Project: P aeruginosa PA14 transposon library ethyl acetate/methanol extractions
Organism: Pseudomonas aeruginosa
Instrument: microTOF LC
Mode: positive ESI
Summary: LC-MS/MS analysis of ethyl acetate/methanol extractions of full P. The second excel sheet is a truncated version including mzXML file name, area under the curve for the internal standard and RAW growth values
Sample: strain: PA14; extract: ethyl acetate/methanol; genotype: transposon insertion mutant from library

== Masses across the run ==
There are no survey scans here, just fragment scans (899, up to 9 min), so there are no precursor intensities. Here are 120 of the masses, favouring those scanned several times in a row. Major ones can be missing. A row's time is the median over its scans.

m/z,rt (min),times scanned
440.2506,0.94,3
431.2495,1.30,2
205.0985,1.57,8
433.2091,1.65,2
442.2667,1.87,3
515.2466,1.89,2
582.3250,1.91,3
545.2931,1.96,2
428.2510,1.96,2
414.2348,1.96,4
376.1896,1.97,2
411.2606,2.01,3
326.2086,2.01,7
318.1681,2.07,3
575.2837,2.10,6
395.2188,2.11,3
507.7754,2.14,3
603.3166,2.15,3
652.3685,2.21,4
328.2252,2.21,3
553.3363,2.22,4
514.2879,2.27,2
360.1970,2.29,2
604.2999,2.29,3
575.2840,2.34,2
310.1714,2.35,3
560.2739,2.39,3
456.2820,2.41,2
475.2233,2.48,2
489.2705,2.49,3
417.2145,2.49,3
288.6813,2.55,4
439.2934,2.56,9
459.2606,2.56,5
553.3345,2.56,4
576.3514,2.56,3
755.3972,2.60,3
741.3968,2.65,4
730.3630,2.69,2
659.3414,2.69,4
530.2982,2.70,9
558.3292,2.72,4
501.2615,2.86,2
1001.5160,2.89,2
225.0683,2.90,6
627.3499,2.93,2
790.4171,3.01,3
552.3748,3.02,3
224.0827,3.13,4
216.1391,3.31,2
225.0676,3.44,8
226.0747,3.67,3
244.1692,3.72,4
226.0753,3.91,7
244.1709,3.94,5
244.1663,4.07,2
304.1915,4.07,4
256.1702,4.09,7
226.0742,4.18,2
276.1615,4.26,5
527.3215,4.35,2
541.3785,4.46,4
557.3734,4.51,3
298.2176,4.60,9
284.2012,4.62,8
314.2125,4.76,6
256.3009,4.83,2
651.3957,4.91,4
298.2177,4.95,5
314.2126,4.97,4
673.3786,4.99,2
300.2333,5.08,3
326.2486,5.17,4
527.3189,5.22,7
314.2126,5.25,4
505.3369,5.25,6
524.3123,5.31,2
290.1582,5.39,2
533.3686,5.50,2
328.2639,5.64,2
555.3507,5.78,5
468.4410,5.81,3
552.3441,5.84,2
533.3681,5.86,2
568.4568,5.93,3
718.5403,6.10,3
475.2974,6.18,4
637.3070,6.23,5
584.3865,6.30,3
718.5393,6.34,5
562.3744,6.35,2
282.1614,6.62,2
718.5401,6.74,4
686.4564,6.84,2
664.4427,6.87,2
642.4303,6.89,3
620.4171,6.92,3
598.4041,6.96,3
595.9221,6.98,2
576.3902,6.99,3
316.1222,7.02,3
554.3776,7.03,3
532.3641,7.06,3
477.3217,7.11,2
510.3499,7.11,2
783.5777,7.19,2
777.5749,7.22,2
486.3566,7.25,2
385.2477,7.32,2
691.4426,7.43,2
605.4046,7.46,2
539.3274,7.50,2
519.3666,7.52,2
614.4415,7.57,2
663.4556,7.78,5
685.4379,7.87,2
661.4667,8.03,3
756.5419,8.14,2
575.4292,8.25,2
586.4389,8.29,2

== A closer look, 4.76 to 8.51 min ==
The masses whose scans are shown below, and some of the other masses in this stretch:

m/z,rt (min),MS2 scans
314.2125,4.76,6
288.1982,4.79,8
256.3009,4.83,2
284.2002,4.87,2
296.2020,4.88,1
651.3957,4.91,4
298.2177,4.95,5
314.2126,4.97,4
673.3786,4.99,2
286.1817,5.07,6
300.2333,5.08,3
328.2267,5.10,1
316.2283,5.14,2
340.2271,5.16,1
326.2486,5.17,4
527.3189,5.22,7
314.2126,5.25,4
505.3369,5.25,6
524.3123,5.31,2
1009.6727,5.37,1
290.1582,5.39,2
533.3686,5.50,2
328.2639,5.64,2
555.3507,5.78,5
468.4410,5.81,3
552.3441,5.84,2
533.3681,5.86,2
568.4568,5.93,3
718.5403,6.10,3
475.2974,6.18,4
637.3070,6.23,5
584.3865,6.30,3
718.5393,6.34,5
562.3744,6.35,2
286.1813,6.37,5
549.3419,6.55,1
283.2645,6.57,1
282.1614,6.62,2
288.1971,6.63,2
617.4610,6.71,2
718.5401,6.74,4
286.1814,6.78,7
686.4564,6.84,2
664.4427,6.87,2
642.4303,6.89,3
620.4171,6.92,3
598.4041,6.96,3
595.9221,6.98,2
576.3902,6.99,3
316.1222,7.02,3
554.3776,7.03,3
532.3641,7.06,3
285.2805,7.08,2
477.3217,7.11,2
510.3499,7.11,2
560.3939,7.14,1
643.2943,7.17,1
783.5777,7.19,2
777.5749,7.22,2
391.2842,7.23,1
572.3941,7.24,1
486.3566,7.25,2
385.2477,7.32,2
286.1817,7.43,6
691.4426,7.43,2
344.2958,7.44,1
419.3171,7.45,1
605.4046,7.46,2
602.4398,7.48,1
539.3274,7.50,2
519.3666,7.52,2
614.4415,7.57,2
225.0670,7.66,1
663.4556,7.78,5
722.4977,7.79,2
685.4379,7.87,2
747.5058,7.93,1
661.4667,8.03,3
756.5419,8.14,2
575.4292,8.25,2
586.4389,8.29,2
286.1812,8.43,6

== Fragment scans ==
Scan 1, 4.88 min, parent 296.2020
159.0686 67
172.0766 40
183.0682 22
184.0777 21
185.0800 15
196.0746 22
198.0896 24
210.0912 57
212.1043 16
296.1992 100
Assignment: Ion formula probably C20H26NO+. Likely class: Quinolines and derivatives. This scan alone may not settle the call.
Peak formulas, by exact mass: 172.0766 C11H10NO+; 184.0777 C12H10NO+; 196.0746 C13H10NO+; 198.0896 C13H12NO+ loss of C7H14; 210.0912 C14H12NO+ loss of C6H14; 296.1992 C20H26NO+ precursor

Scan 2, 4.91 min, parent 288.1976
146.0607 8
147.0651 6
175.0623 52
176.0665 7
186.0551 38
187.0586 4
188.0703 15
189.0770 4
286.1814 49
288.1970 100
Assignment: Reads as calcium adduct ion (CaC17H30N+).

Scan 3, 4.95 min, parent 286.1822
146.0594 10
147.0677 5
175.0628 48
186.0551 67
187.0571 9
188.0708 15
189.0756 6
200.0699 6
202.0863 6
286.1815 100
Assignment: Reads as calcium adduct ion (CaC15H29NNa+).

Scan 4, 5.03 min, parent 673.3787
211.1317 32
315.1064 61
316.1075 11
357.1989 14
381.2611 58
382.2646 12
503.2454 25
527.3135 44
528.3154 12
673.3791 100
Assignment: [M+Na]+ of C32H58O13; a weak lead is Rha-Rha-C10-C10, CCCCCCCC(CC(=O)O)OC(=O)CC(CCCCCCC)OC1OC(C)C(O)C(O)C1OC1OC(C)C(O)C(O)C1O or something close to it. Likely class: Fatty Acyls.
Peak formulas, by exact mass: 527.3135 C26H48NaO9+; 673.3791 C32H58NaO13+ precursor

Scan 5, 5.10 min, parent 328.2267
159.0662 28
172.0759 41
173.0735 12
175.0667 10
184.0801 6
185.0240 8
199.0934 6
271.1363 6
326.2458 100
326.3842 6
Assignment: Ion formula probably C21H30NO2+. This scan alone may not settle the call.

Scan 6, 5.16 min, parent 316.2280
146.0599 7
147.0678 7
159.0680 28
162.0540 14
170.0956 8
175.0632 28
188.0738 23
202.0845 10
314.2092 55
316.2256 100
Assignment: Likely formula C20H29NO2 ([M+H]+, ion C20H30NO2+). Likely class: Quinolines and derivatives.
Peak formulas, by exact mass: 146.0599 C9H8NO+; 162.0540 C9H8NO2+; 170.0956 C12H12N+; 202.0845 C12H12NO2+; 316.2256 C20H30NO2+ precursor
Structure candidates for C20H29NO2 [M+H]+, most likely first: 1-hydroxy-2-undecylquinolin-4-one, CCCCCCCCCCCc1cc(=O)c2ccccc2n1O: 0.46; 3-hydroxy-2-undecyl-1H-quinolin-4-one, CCCCCCCCCCCc1[nH]c2ccccc2c(=O)c1O: 0.06; 2-decyl-1-hydroxy-3-methylquinolin-4-one, CCCCCCCCCCc1c(C)c(=O)c2ccccc2n1O: 0.04; other: 0.44

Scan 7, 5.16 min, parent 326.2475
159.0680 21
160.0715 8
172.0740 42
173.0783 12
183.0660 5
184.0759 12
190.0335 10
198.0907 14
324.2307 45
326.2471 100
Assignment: Likely formula C22H31NO ([M+H]+, ion C22H32NO+). Likely class: Quinolines and derivatives.
Peak formulas, by exact mass: 172.0740 C11H10NO+; 184.0759 C12H10NO+; 198.0907 C13H12NO+; 326.2471 C22H32NO+ precursor

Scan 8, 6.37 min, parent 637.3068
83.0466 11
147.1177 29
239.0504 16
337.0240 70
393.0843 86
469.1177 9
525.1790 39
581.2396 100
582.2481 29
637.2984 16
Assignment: Ion formula probably C33H51O8P2+.
Peak formulas, by exact mass: 147.1177 C11H15+; 393.0843 C15H23O8P2+; 469.1177 C21H27O8P2+; 525.1790 C25H35O8P2+; 581.2396 C29H43O8P2+ loss of C4H8; 637.2984 C33H51O8P2+ precursor
Structure candidates for C33H50O8P2 [M+H]+, most likely first: CC(C)(C)c1ccc(OP2(=O)OCC3(CO2)COP(=O)(Oc2ccc(C(C)(C)C)cc2C(C)(C)C)OC3)c(C(C)(C)C)c1: 0.47; other: 0.53

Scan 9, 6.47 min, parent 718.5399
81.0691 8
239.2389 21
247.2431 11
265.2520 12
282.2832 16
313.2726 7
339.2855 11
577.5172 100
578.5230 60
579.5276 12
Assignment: Likely formula C39H76NO8P ([M+H]+, ion C39H77NO8P+). Likely class: Glycerophospholipids.
Peak formulas, by exact mass: 81.0691 C6H9+; 239.2389 C16H31O+; 247.2431 C18H31+; 265.2520 C18H33O+; 313.2726 C19H37O3+; 339.2855 C21H39O3+; 577.5172 C37H69O4+; 578.5230 C33H73NO4P+

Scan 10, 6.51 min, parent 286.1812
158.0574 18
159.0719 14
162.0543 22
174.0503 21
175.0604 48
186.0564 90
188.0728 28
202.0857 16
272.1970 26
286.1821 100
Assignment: Ion formula probably C18H24NO2+. This scan alone may not settle the call.
Peak formulas, by exact mass: 162.0543 C9H8NO2+; 186.0564 C11H8NO2+; 188.0728 C11H10NO2+ loss of C7H14; 202.0857 C12H12NO2+ loss of C6H12; 286.1821 C18H24NO2+ precursor
Structure candidates for C18H23NO2 [M+H]+, most likely first: 1-hydroxy-2-(non-1-en-1-yl)quinolin-4-one, CCCCCCCC=Cc1cc(=O)c2ccccc2n1O: 0.21; other: 0.79

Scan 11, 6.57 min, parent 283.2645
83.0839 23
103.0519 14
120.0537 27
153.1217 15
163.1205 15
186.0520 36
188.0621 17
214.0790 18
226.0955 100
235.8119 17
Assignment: Ion formula probably C18H35O2+. This scan alone may not settle the call. Some main peaks are unassigned, so the spectrum may be mixed.

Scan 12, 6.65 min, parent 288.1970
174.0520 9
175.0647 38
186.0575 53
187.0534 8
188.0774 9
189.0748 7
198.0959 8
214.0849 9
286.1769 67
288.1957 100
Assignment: Ion formula probably C18H26NO2+. This scan alone may not settle the call.

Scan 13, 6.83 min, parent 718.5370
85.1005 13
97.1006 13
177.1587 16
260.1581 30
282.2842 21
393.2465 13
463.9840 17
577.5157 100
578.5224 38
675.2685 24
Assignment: Likely formula C39H76NO8P ([M+H]+, ion C39H77NO8P+). Likely class: Glycerophospholipids.
Peak formulas, by exact mass: 85.1005 C6H13+; 97.1006 C7H13+; 577.5157 C37H69O4+; 578.5224 C33H73NO4P+

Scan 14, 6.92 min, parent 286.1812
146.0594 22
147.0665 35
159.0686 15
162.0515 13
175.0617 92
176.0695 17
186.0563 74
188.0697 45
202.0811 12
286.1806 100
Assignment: Likely formula C18H23NO2 ([M+H]+, ion C18H24NO2+). Likely class: Quinolines and derivatives.
Peak formulas, by exact mass: 146.0594 C9H8NO+; 176.0695 C10H10NO2+; 186.0563 C11H8NO2+; 188.0697 C11H10NO2+ loss of C7H14; 286.1806 C18H24NO2+ precursor

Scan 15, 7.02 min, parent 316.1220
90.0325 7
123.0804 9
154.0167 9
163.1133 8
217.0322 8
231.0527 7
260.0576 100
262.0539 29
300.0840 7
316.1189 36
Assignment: Likely Bumetrizole, Cc1cc(-n2nc3ccc(Cl)cc3n2)c(O)c(C(C)(C)C)c1 (C17H18ClN3O, [M+H]+). Likely class: Azoles.
Peak formulas, by exact mass: 90.0325 C6H4N+; 123.0804 C8H11O+; 154.0167 C6H5ClN3+ (piece *n1nc2ccc(Cl)cc2n1); 163.1133 C11H15O+ (piece *c1cc(C)cc(C(C)(C)C)c1O); 260.0576 C13H11ClN3O+ (piece *c1cc(C)cc(-n2nc3ccc(Cl)cc3n2)c1O); 316.1189 C17H19ClN3O+ precursor
Structure candidates for C17H18ClN3O [M+H]+, most likely first: Bumetrizole, Cc1cc(-n2nc3ccc(Cl)cc3n2)c(O)c(C(C)(C)C)c1: 0.84; other: 0.16

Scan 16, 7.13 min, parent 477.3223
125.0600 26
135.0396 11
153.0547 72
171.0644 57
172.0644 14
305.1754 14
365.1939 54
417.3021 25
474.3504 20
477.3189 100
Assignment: Likely formula C26H46O6 ([M+Na]+, ion C26H46NaO6+).
Peak formulas, by exact mass: 125.0600 C7H9O2+; 153.0547 C8H9O3+; 305.1754 C16H26NaO4+; 365.1939 C18H30NaO6+; 477.3189 C26H46NaO6+ precursor
Structure candidates for C26H46O6 [M+Na]+, most likely first: CCCCC(CC)COC(=O)C1CCC(OC(C)=O)CC1C(=O)OCC(CC)CCCC (in silico): 0.06; CCCCC(CC)COC(=O)C1CC(OC(C)=O)CC(C(=O)OCC(CC)CCCC)C1 (in silico): 0.04; other: 0.90

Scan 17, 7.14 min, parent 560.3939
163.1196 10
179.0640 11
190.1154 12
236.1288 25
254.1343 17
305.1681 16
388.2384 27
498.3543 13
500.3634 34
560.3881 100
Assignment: Ion formula probably C31H55NNaO6+. This scan alone may not settle the call.

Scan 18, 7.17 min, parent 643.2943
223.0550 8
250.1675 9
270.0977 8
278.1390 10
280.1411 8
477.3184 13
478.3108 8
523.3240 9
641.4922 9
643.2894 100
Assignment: Likely formula C33H50O7P2 ([M+Na]+, ion C33H50NaO7P2+). This ion alone may not settle the call.

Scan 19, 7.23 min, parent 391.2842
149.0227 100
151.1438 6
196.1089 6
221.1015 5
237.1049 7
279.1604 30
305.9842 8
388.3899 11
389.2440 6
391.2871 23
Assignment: Likely formula C24H38O4 ([M+H]+, ion C24H39O4+). Likely class: Benzene and substituted derivatives.
Peak formulas, by exact mass: 149.0227 C8H5O3+; 279.1604 C16H23O4+; 391.2871 C24H39O4+ precursor
Structure candidates for C24H38O4 [M+H]+, most likely first: Dioctyl Phthalate, CCCCCCCCOC(=O)c1ccccc1C(=O)OCCCCCCCC: 0.07; Di-n-2-propylpentylphthalate, CCCC(CCC)COC(=O)c1ccccc1C(=O)OCC(CCC)CCC: 0.06; other: 0.87

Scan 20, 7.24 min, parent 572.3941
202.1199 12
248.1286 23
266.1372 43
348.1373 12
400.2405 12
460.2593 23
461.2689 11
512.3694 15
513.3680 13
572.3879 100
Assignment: Ion formula probably C32H55NNaO6+.
Peak formulas, by exact mass: 202.1199 C11H17NNaO+; 248.1286 C14H18NO3+; 512.3694 C30H51NNaO4+ loss of C2H4O2; 572.3879 C32H55NNaO6+ precursor

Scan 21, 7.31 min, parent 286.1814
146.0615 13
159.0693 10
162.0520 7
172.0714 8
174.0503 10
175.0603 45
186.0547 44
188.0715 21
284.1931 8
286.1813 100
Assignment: Likely formula C18H23NO2 ([M+H]+, ion C18H24NO2+).

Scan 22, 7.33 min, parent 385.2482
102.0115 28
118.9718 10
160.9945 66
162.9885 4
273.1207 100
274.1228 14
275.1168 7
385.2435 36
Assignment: Likely formula C19H36N4S2 ([M+H]+, ion C19H37N4S2+).
Peak formulas, by exact mass: 118.9718 C2H3N2S2+; 273.1207 C11H21N4S2+; 385.2435 C19H37N4S2+ precursor
Structure candidates for C19H36N4S2 [M+H]+, most likely first: 6-(dioctylamino)-1H-1,3,5-triazine-2,4-dithione, CCCCCCCCN(CCCCCCCC)c1nc(=S)[nH]c(=S)[nH]1: 0.10; 6-[bis(2-ethylhexyl)amino]-1H-1,3,5-triazine-2,4-dithione, CCCCC(CC)CN(CC(CC)CCCC)c1nc(=S)[nH]c(=S)[nH]1: 0.06; other: 0.84

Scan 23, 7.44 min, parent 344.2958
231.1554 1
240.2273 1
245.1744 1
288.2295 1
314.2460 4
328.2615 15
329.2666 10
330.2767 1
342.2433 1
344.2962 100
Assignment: Ion formula probably C23H38NO+.
Peak formulas, by exact mass: 288.2295 C19H30NO+ loss of C4H8; 314.2460 C21H32NO+ loss of C2H6; 328.2615 C22H34NO+ loss of CH4; 330.2767 C22H36NO+ loss of CH2; 344.2962 C23H38NO+ precursor

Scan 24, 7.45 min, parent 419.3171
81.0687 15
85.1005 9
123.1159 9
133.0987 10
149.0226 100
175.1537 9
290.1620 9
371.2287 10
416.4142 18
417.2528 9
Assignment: Ion formula C26H43O4+; adduct and structure open. Likely class: Benzene and substituted derivatives. This scan alone may not settle the call.
Peak formulas, by exact mass: 81.0687 C6H9+; 85.1005 C6H13+; 123.1159 C9H15+; 149.0226 C8H5O3+
Structure candidates for C26H42O4 [M+H]+, most likely first: Diisononyl phthalate, CC(C)CCCCCCOC(=O)c1ccccc1C(=O)OCCCCCCC(C)C: 0.25; Dinonyl phthalate, CCCCCCCCCOC(=O)c1ccccc1C(=O)OCCCCCCCCC: 0.04; Octyl decyl phthalate, CCCCCCCCCCOC(=O)c1ccccc1C(=O)OCCCCCCCC: 0.03; Bis(3,5,5-trimethylhexyl) phthalate, CC(CCOC(=O)c1ccccc1C(=O)OCCC(C)CC(C)(C)C)CC(C)(C)C: 0.03; other: 0.65

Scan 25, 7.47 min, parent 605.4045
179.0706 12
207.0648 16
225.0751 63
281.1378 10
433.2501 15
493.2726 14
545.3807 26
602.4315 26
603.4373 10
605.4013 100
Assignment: Ion formula probably C33H58NaO8+.
Peak formulas, by exact mass: 179.0706 C10H11O3+; 493.2726 C25H42NaO8+; 545.3807 C31H54NaO6+ loss of C2H4O2; 605.4013 C33H58NaO8+ precursor

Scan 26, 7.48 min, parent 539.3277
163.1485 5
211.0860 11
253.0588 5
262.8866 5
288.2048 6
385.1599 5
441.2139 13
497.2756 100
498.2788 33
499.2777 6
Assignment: Ion formula probably C31H49NaO4P+. This ion alone may not settle the call.
Peak formulas, by exact mass: 163.1485 C12H19+; 253.0588 C10H15NaO4P+; 441.2139 C24H35NaO4P+ loss of C7H14; 497.2756 C28H43NaO4P+ loss of C3H6

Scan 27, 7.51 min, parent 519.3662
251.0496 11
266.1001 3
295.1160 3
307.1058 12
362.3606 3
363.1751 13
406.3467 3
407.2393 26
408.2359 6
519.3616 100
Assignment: Likely formula C29H52O6 ([M+Na]+, ion C29H52NaO6+). This scan alone may not settle the call.
Peak formulas, by exact mass: 295.1160 C13H20NaO6+; 363.1751 C18H28NaO6+; 407.2393 C21H36NaO6+; 519.3616 C29H52NaO6+ precursor

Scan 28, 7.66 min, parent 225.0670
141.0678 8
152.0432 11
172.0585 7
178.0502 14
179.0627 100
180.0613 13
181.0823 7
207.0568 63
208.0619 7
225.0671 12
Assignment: phenazine-1-carboxylic acid, O=C(O)c1cccc2nc3ccccc3nc12; C13H8N2O2, [M+H]+. No standard was run.

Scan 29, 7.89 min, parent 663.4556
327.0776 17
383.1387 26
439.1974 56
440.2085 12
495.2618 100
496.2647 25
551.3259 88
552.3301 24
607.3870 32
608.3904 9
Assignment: Likely Tris(2,4-di-tert-butylphenyl)phosphate, CC(C)(C)c1ccc(OP(=O)(Oc2ccc(C(C)(C)C)cc2C(C)(C)C)Oc2ccc(C(C)(C)C)cc2C(C)(C)C)c(C(C)(C)C)c1 (C42H63O4P, [M+H]+). Likely class: Organic phosphoric acids and derivatives.
Peak formulas, by exact mass: 383.1387 C22H24O4P+; 495.2618 C30H40O4P+; 551.3259 C34H48O4P+; 607.3870 C38H56O4P+ loss of C4H8
Structure candidates for C42H63O4P [M+H]+, most likely first: Tris(2,4-di-tert-butylphenyl)phosphate, CC(C)(C)c1ccc(OP(=O)(Oc2ccc(C(C)(C)C)cc2C(C)(C)C)Oc2ccc(C(C)(C)C)cc2C(C)(C)C)c(C(C)(C)C)c1: 0.82; other: 0.18

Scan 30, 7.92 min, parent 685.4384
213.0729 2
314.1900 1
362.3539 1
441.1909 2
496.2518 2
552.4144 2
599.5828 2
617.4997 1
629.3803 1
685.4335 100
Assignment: Ion formula C42H63NaO4P+; adduct and structure open. This ion alone may not settle the call.

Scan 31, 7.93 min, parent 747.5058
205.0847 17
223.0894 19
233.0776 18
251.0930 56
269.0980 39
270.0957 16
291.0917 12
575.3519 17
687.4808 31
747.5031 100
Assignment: Ion formula probably C43H71O10+. This scan alone may not settle the call.
Peak formulas, by exact mass: 205.0847 C12H13O3+; 251.0930 C13H15O5+; 269.0980 C20H13O+; 575.3519 C33H51O8+; 687.4808 C41H67O8+ loss of C2H4O2; 747.5031 C43H71O10+ precursor

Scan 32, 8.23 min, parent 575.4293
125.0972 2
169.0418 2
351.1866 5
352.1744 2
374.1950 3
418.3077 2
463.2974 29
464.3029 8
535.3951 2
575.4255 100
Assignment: Likely formula C33H60O6 ([M+Na]+, ion C33H60NaO6+). This scan alone may not settle the call.
Peak formulas, by exact mass: 125.0972 C8H13O+; 463.2974 C25H44NaO6+; 575.4255 C33H60NaO6+ precursor
Structure candidates for C33H60O6 [M+Na]+, most likely first: tris(2-ethylhexyl) cyclohexane-1,2,4-tricarboxylate, CCCCC(CC)COC(=O)C1CCC(C(=O)OCC(CC)CCCC)C(C(=O)OCC(CC)CCCC)C1: 0.19; tris(2-ethylhexyl) cyclohexane-1,3,5-tricarboxylate, CCCCC(CC)COC(=O)C1CC(C(=O)OCC(CC)CCCC)CC(C(=O)OCC(CC)CCCC)C1: 0.06; other: 0.75

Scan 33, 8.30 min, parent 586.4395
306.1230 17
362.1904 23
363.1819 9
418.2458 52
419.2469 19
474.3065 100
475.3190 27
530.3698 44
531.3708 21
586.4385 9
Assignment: Likely formula C36H60NO3P ([M+H]+, ion C36H61NO3P+). Likely class: Benzene and substituted derivatives.
Peak formulas, by exact mass: 306.1230 C16H21NO3P+; 362.1904 C20H29NO3P+; 418.2458 C24H37NO3P+; 530.3698 C32H53NO3P+ loss of C4H8; 586.4385 C36H61NO3P+ precursor
Structure candidates for C36H60NO3P [M+H]+, most likely first: CCCCN(CCCC)P(=O)(Oc1ccc(C(C)(C)C)cc1C(C)(C)C)Oc1ccc(C(C)(C)C)cc1C(C)(C)C (in silico): 0.11; CC(C)(C)c1cc(C(C)(C)C)c(OP(N)(=O)Oc2c(C(C)(C)C)cc(C(C)(C)C)cc2C(C)(C)C)c(C(C)(C)C)c1 (in silico): 0.03; other: 0.86

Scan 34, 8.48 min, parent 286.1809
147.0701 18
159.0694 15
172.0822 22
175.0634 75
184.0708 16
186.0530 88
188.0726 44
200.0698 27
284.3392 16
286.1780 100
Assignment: Reads as calcium adduct ion (CaC15H29NNa+).

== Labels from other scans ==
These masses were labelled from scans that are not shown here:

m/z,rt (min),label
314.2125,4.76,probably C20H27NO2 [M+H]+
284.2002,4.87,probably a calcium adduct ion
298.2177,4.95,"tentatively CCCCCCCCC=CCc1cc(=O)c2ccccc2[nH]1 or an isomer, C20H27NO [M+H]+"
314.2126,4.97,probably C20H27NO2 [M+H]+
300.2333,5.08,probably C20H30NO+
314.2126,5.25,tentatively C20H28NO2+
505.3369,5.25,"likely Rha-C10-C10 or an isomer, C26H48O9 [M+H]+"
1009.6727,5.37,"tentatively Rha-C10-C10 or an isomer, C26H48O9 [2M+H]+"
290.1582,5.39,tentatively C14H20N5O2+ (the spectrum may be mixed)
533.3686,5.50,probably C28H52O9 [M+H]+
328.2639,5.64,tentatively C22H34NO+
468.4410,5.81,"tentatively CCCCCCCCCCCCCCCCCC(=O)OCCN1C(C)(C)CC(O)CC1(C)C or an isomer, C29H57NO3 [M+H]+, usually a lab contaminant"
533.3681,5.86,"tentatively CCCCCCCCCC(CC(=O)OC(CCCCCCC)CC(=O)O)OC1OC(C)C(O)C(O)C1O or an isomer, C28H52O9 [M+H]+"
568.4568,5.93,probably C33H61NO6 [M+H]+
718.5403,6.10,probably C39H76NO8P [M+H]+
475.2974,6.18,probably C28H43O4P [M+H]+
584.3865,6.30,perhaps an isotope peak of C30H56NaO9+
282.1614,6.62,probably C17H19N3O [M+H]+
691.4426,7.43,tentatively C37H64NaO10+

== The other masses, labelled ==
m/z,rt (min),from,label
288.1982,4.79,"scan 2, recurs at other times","probably a calcium adduct ion (perhaps background, or a peak's tail)"
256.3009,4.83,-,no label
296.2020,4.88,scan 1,tentatively C20H26NO+
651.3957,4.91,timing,probably [M+H]+ of the molecule that gives 673.3786 (tentatively Rha-Rha-C10-C10 or an isomer)
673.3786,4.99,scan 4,"tentatively Rha-Rha-C10-C10 or an isomer, C32H58O13 [M+Na]+"
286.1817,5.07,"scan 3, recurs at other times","probably a calcium adduct ion (perhaps background, or a peak's tail)"
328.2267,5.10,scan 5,tentatively C21H30NO2+
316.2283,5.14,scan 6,probably C20H29NO2 [M+H]+
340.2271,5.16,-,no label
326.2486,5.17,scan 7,probably C22H31NO [M+H]+
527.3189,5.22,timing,probably [M+Na]+ of the molecule that gives 505.3369 (likely Rha-C10-C10 or an isomer)
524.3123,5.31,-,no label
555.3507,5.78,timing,probably [M+Na]+ of the molecule that gives 533.3681 (C28H52O9)
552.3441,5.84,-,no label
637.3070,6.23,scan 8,tentatively C33H51O8P2+
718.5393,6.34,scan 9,probably C39H76NO8P [M+H]+
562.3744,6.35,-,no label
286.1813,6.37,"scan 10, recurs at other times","tentatively C18H24NO2+ (perhaps background, or a peak's tail)"
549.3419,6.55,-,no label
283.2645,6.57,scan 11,tentatively C18H35O2+ (the spectrum may be mixed)
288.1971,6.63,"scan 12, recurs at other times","tentatively C18H26NO2+ (perhaps background, or a peak's tail)"
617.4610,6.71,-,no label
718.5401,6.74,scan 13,probably C39H76NO8P [M+H]+
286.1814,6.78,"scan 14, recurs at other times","probably C18H23NO2 [M+H]+ (perhaps background, or a peak's tail)"
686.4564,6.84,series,"probably an ethoxylated polymer, in a series 44.026 Da apart in neutral mass"
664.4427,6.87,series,"probably an ethoxylated polymer, in a series 44.026 Da apart in neutral mass"
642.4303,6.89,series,"probably an ethoxylated polymer, in a series 44.026 Da apart in neutral mass"
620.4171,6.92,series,"probably an ethoxylated polymer, in a series 44.026 Da apart in neutral mass"
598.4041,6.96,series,"probably an ethoxylated polymer, in a series 44.026 Da apart in neutral mass"
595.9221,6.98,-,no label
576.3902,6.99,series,"probably an ethoxylated polymer, in a series 44.026 Da apart in neutral mass"
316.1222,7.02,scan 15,"likely Bumetrizole, C17H18ClN3O [M+H]+, usually a lab contaminant"
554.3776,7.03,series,"probably an ethoxylated polymer, in a series 44.026 Da apart in neutral mass"
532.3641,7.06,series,"probably an ethoxylated polymer, in a series 44.026 Da apart in neutral mass"
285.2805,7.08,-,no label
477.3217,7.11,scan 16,probably C26H46O6 [M+Na]+
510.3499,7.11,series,"probably an ethoxylated polymer, in a series 44.026 Da apart in neutral mass"
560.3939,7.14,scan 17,tentatively C31H55NNaO6+
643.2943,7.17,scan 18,probably C33H50O7P2 [M+Na]+
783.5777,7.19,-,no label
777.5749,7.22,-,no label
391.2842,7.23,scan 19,probably C24H38O4 [M+H]+
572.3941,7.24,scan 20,tentatively C32H55NNaO6+
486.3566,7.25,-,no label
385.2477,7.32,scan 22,probably C19H36N4S2 [M+H]+
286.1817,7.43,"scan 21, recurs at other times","probably C18H23NO2 [M+H]+ (perhaps background, or a peak's tail)"
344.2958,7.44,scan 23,tentatively C23H38NO+
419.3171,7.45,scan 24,probably C26H43O4+
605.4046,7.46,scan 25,tentatively C33H58NaO8+
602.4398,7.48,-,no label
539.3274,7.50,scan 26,tentatively C31H49NaO4P+
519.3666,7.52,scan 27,probably C29H52O6 [M+Na]+
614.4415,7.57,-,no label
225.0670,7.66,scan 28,"likely phenazine-1-carboxylic acid, C13H8N2O2 [M+H]+"
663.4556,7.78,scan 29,"likely Tris(2,4-di-tert-butylphenyl)phosphate, C42H63O4P [M+H]+, usually a lab contaminant"
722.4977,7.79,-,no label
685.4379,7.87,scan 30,probably C42H63NaO4P+
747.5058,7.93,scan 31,tentatively C43H71O10+
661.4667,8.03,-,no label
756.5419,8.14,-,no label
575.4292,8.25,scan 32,probably C33H60O6 [M+Na]+
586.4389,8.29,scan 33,probably C36H60NO3P [M+H]+
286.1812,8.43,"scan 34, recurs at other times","probably a calcium adduct ion (perhaps background, or a peak's tail)"

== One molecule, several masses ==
- At 4.99 min, 2 masses probably come from one molecule, tentatively Rha-Rha-C10-C10 or an isomer (C32H58O13): 673.3786 [M+Na]+ and 651.3957 [M+H]+.
- At 5.25 min, 2 masses probably come from one molecule, likely Rha-C10-C10 or an isomer (C26H48O9): 505.3369 [M+H]+ and 527.3189 [M+Na]+.
- At 5.86 min, 2 masses probably come from one molecule, tentatively CCCCCCCCCC(CC(=O)OC(CCCCCCC)CC(=O)O)OC1OC(C)C(O)C(O)C1O or an isomer (C28H52O9): 533.3681 [M+H]+ and 555.3507 [M+Na]+.